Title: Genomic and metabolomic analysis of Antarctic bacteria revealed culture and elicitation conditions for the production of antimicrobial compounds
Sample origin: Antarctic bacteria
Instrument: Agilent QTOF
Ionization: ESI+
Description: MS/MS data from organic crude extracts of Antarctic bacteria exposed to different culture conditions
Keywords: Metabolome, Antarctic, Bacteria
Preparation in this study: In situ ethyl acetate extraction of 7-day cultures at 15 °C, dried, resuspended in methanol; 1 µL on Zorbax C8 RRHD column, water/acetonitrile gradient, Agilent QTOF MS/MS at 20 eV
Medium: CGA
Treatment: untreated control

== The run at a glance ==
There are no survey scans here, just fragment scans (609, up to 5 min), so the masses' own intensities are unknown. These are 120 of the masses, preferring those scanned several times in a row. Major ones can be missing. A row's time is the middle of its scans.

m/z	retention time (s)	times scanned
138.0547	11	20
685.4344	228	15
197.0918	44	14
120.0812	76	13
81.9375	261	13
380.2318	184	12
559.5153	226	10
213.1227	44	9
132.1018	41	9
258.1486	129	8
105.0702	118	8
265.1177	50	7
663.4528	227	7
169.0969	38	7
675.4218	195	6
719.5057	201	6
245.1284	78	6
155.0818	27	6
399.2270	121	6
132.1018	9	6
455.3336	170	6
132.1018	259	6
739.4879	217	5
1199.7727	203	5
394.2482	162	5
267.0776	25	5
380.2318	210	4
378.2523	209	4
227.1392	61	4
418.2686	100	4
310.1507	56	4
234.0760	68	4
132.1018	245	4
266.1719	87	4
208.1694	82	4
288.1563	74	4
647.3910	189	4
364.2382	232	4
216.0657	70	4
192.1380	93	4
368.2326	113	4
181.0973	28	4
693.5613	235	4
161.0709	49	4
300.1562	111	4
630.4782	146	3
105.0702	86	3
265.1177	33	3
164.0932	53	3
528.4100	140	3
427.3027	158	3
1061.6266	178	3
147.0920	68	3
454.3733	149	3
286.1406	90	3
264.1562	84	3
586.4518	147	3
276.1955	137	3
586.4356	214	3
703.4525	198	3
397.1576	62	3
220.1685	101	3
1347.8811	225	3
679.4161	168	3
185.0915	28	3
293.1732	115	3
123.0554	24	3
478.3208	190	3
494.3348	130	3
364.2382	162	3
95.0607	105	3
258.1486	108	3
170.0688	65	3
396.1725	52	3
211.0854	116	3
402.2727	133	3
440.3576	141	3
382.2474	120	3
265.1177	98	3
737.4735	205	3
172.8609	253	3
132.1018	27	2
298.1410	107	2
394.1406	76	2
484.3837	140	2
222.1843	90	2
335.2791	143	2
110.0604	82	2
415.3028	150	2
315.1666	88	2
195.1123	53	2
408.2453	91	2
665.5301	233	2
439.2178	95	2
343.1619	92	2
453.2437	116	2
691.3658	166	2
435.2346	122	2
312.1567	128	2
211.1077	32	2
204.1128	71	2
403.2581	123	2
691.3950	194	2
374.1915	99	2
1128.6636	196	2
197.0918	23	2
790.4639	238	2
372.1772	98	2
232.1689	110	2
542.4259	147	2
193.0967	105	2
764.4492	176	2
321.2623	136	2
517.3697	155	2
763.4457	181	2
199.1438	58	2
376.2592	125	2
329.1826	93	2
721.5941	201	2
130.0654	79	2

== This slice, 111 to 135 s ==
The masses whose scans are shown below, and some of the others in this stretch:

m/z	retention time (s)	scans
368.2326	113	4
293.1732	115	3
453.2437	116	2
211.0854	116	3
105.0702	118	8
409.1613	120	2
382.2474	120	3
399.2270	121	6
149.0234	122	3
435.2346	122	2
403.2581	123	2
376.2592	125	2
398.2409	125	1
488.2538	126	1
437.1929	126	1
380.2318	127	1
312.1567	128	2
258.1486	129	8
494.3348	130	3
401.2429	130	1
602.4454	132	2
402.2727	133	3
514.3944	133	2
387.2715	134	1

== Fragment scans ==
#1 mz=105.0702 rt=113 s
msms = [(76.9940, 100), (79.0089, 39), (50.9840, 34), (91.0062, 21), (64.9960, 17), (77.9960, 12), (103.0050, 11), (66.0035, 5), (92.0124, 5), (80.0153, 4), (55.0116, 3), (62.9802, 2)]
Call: Ion formula C8H9+; adduct and structure open. A better scan would help confirm this. Some main peaks are unassigned, so the spectrum may be mixed.

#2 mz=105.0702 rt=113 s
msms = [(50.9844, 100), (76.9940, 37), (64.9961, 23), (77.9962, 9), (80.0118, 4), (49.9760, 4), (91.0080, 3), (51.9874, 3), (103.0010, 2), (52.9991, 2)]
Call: Ion formula C8H9+; adduct and structure open. A better scan would help confirm this. Some main peaks are unassigned, so the spectrum may be mixed.

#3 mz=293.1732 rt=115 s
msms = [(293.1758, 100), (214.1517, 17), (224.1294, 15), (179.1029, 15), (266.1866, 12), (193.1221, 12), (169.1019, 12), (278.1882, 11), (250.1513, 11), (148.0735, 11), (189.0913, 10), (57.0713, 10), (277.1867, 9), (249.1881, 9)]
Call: By mass alone: 57.0713 C4H9+.

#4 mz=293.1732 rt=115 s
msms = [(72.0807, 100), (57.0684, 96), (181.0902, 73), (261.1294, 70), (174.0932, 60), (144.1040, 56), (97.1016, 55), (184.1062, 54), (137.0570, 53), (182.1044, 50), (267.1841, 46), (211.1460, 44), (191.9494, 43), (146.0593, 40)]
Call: By mass alone: 97.1016 C7H13+, 72.0807 C4H10N+, 57.0684 C4H9+.

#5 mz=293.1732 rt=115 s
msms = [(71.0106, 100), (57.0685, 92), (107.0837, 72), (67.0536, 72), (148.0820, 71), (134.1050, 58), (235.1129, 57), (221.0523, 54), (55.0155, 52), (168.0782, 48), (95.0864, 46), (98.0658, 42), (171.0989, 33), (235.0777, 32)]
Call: By mass alone: 95.0864 C7H11+, 57.0685 C4H9+.

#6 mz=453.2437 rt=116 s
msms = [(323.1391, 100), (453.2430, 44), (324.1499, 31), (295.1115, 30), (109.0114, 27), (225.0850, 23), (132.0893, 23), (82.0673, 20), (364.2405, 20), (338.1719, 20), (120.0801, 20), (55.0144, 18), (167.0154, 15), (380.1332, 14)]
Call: Unknown.

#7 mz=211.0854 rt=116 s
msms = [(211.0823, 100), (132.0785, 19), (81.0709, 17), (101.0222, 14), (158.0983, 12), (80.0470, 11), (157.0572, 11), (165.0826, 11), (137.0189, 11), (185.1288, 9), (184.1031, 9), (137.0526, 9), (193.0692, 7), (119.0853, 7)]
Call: By mass alone: 119.0853 C9H11+, 81.0709 C6H9+.

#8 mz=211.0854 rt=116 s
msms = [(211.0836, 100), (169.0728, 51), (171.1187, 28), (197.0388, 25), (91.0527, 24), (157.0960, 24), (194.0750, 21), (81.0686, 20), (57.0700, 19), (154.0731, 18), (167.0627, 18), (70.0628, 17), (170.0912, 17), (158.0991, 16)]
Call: Ion formula C13H11N2O+; adduct and structure open. A better scan would help confirm this. Some main peaks are unassigned, so the spectrum may be mixed.

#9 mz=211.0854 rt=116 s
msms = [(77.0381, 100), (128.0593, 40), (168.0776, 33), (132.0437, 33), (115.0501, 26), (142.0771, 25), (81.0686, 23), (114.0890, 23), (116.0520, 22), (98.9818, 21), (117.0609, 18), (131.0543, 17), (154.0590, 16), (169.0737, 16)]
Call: Ion formula C13H11N2O+; adduct and structure open. A better scan would help confirm this. Some main peaks are unassigned, so the spectrum may be mixed.

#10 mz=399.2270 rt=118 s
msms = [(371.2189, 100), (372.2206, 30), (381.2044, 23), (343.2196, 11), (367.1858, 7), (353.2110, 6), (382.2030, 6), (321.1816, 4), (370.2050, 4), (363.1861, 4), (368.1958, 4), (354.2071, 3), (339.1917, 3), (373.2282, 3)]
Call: Candidate ion formulas, none certain: C23H31N2O4+ 0.69. The first would be C23H30N2O4 as [M+H]+.

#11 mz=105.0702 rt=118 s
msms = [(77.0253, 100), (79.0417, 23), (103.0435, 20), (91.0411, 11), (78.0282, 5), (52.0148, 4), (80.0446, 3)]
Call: Tentative composition C8H9+. A better scan would help confirm this.

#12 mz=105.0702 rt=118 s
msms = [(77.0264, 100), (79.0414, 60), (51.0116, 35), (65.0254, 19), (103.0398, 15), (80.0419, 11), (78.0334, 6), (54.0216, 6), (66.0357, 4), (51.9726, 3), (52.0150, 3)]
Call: Tentative composition C8H9+. A better scan would help confirm this. Some main peaks are unassigned, so the spectrum may be mixed.

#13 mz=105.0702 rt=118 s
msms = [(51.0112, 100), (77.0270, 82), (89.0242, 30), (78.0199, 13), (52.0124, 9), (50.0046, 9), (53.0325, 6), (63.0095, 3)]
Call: Tentative composition C8H9+. Some main peaks are unassigned, so the spectrum may be mixed.

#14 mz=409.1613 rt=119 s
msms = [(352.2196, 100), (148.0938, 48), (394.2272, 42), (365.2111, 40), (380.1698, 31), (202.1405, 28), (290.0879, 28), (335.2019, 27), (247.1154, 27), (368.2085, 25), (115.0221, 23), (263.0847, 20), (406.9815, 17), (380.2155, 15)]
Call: Tentative composition C22H26NaO6+. A better scan would help confirm this.

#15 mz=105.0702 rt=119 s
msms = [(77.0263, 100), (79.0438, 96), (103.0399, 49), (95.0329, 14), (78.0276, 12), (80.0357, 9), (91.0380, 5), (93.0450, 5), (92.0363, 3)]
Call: Ion formula C8H9+; adduct and structure open. A better scan would help confirm this.

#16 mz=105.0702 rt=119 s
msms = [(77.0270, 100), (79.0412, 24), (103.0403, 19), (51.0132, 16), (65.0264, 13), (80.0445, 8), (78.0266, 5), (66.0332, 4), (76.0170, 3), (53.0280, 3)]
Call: Tentative composition C8H9+. A better scan would help confirm this. Some main peaks are unassigned, so the spectrum may be mixed.

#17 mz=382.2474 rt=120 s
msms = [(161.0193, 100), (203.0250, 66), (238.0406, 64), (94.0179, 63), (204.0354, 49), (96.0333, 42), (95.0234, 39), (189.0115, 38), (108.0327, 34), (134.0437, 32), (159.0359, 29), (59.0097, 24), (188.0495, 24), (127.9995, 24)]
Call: Tentative composition C23H32N3O2+. Another ion of the same compound would help confirm this. Some main peaks are unassigned, so the spectrum may be mixed.

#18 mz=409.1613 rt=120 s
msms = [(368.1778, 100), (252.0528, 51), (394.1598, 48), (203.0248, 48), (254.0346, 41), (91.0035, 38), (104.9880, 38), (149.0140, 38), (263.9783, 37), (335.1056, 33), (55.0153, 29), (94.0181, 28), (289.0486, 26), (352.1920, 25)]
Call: Tentative composition C22H26NaO6+. A better scan would help confirm this. Some main peaks are unassigned, so the spectrum may be mixed.

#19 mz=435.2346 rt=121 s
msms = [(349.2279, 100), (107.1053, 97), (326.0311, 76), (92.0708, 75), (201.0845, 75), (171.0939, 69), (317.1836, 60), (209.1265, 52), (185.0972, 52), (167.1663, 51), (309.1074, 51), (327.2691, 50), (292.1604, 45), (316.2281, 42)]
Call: By mass alone: 92.0708 C3H10NO2+.

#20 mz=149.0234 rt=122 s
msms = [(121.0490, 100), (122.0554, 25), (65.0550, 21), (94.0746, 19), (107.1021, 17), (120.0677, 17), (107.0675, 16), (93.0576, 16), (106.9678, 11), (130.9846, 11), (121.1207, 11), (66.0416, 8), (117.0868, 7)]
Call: Tentative composition C8H5O3+. A better scan would help confirm this.

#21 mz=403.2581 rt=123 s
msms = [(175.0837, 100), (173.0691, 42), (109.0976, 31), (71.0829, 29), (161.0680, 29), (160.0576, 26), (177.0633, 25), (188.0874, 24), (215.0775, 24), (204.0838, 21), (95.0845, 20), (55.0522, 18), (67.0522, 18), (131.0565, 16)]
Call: Unknown.

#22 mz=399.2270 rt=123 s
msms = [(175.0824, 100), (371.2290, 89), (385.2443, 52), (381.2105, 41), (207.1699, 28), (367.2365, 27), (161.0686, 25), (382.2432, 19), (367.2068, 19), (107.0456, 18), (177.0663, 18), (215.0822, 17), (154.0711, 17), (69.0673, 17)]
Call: No annotation.

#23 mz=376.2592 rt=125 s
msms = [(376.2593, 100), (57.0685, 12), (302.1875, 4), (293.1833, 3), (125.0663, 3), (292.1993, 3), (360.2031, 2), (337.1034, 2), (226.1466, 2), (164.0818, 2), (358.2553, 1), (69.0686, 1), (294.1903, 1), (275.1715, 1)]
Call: Tentatively CC(C)(C)C(=O)Nc1cc(NC(=O)C(C)(C)C)cc(NC(=O)C(C)(C)C)c1 (C21H33N3O3, [M+H]+).
Peak formulas, by exact mass:
- 376.2593 C21H34N3O3+ precursor
- 302.1875 C17H24N3O2+
- 293.1833 C16H25N2O3+
- 292.1993 C16H26N3O2+
- 164.0818 C8H10N3O+
- 69.0686 C5H9+
- 57.0685 C4H9+
Structure candidates for C21H33N3O3 [M+H]+, most likely first:
- CC(C)(C)C(=O)Nc1cc(NC(=O)C(C)(C)C)cc(NC(=O)C(C)(C)C)c1: 0.66
- other: 0.34

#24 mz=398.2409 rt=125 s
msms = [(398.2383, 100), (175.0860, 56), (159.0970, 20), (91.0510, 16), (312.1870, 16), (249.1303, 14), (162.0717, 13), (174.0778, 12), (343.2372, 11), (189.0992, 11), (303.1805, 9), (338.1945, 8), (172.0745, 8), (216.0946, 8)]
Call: Comes out with scan 23, and the two masses fit one molecule, C21H33N3O3, as [M+H]+ there and [M+Na]+ here. [M+Na]+ of C21H33N3O3, probably CC(C)(C)C(=O)Nc1cc(NC(=O)C(C)(C)C)cc(NC(=O)C(C)(C)C)c1. Another ion of the same compound would help confirm this.
Peak formulas, by exact mass:
- 398.2383 C21H33N3NaO3+ precursor
- 189.0992 C9H14N2NaO+
- 175.0860 C10H11N2O+
- 172.0745 C11H10NO+

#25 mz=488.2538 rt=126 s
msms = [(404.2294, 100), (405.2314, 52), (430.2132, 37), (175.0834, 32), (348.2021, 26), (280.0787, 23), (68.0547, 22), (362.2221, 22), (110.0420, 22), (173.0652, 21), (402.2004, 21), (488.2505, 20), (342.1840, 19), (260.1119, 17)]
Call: No annotation.

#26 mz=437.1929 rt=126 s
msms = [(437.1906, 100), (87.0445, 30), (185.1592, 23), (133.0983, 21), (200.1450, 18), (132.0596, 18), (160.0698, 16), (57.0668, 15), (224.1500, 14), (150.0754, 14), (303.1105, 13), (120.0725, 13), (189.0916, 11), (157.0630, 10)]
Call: Tentative composition C24H30NaO6+. Another ion of the same compound would help confirm this.

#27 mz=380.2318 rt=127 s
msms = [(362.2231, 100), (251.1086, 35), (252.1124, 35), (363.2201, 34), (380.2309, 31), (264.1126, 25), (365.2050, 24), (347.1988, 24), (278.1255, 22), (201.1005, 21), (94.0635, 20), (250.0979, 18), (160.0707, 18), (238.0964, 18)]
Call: Tentative composition C23H30N3O2+.
Peak formulas, by exact mass:
- 380.2309 C23H30N3O2+ precursor
- 362.2231 C23H28N3O+
- 278.1255 C17H16N3O+
- 264.1126 C16H14N3O+
- 252.1124 C15H14N3O+
- 250.0979 C15H12N3O+
- 238.0964 C14H12N3O+
- 201.1005 C12H13N2O+
- 94.0635 C6H8N+

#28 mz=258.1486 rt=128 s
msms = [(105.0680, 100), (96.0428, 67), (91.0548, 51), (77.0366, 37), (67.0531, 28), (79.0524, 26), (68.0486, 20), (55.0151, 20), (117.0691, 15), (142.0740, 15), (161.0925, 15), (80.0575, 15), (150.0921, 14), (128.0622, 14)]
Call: Tentative composition C16H20NO2+. A better scan would help confirm this.
Peak formulas, by exact mass:
- 150.0921 C9H12NO+
- 117.0691 C9H9+
- 105.0680 C8H9+
- 96.0428 C5H6NO+
- 91.0548 C7H7+
- 79.0524 C6H7+
- 68.0486 C4H6N+
- 67.0531 C5H7+

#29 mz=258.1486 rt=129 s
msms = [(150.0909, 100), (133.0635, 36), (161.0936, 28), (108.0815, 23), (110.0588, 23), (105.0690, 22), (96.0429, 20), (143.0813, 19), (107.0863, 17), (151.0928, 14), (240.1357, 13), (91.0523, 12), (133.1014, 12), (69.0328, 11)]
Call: Tentative composition C16H20NO2+.
Peak formulas, by exact mass:
- 240.1357 C16H18NO+
- 150.0909 C9H12NO+
- 133.1014 C10H13+
- 133.0635 C9H9O+
- 110.0588 C6H8NO+
- 108.0815 C7H10N+
- 107.0863 C8H11+
- 105.0690 C8H9+
- 96.0429 C5H6NO+
- 91.0523 C7H7+
- 69.0328 C4H5O+

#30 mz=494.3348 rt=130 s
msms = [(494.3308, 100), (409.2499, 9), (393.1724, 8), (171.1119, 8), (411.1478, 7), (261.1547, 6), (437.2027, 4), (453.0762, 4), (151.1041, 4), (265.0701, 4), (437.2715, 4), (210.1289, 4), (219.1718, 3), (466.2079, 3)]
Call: Tentative composition C24H48NO9+. Another ion of the same compound would help confirm this.

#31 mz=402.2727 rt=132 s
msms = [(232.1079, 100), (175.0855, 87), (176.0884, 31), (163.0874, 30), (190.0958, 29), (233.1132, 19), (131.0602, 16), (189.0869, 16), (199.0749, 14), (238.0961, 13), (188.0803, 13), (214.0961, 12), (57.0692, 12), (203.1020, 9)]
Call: By mass alone: 57.0692 C4H9+.

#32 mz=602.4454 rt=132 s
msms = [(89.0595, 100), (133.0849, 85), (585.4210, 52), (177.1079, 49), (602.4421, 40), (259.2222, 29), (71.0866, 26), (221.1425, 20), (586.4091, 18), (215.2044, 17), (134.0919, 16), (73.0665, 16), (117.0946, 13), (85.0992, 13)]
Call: Ion formula C29H64NO11+; adduct and structure open. Class: Organooxygen compounds.
Peak formulas, by exact mass:
- 602.4421 C29H64NO11+ precursor
- 586.4091 C28H60NO11+
- 585.4210 C29H61O11+
- 133.0849 C6H13O3+
- 89.0595 C4H9O2+
- 71.0866 C5H11+

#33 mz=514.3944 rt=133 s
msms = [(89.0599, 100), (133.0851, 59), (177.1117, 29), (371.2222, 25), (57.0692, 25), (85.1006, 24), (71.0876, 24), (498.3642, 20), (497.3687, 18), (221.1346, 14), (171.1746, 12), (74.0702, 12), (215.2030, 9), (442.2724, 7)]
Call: Tentatively CCCCCCCCCOCCOCCOCCOCCOCCOCCOCCOCCO (C25H52O9, [M+NH4]+). A better scan would help confirm this.
Peak formulas, by exact mass:
- 498.3642 C24H52NO9+
- 497.3687 C25H53O9+
- 177.1117 C8H17O4+
- 171.1746 C11H23O+
- 133.0851 C6H13O3+
- 89.0599 C4H9O2+
- 85.1006 C6H13+
- 57.0692 C4H9+
Structure candidates for C25H52O9 [M+NH4]+, most likely first:
- CCCCCCCCCOCCOCCOCCOCCOCCOCCOCCOCCO: 0.62
- other: 0.38

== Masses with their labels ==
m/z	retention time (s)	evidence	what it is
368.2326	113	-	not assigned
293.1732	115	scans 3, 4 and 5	not assigned
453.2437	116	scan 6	not assigned
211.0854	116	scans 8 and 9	probably C13H11N2O+ (the spectrum may be mixed)
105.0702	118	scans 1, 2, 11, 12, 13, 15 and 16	probably C8H9+ (the spectrum may be mixed)
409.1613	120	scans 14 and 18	tentatively C22H26NaO6+
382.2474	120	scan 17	tentatively C23H32N3O2+ (the spectrum may be mixed)
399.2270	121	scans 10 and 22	not assigned
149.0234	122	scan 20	tentatively C8H5O3+
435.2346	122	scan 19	not assigned
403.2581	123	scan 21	not assigned
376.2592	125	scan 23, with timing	probably [M+H]+ of the molecule that gives 398.2409 (C21H33N3O3), usually a lab contaminant
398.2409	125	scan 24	likely CC(C)(C)C(=O)Nc1cc(NC(=O)C(C)(C)C)cc(NC(=O)C(C)(C)C)c1, C21H33N3O3 [M+Na]+, usually a lab contaminant
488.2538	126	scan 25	not assigned
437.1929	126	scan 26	tentatively C24H30NaO6+
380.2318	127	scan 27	tentatively C23H30N3O2+
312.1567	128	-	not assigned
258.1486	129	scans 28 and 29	tentatively C16H20NO2+
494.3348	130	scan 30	tentatively C24H48NO9+
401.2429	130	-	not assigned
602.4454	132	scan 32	C29H64NO11+
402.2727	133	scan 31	not assigned
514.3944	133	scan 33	tentatively CCCCCCCCCOCCOCCOCCOCCOCCOCCOCCOCCO, C25H52O9 [M+NH4]+, usually a lab contaminant
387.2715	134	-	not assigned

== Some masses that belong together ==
- At 125 s, 2 masses probably come from one molecule, likely CC(C)(C)C(=O)Nc1cc(NC(=O)C(C)(C)C)cc(NC(=O)C(C)(C)C)c1 (C21H33N3O3), usually a lab contaminant: 398.2409 [M+Na]+ and 376.2592 [M+H]+.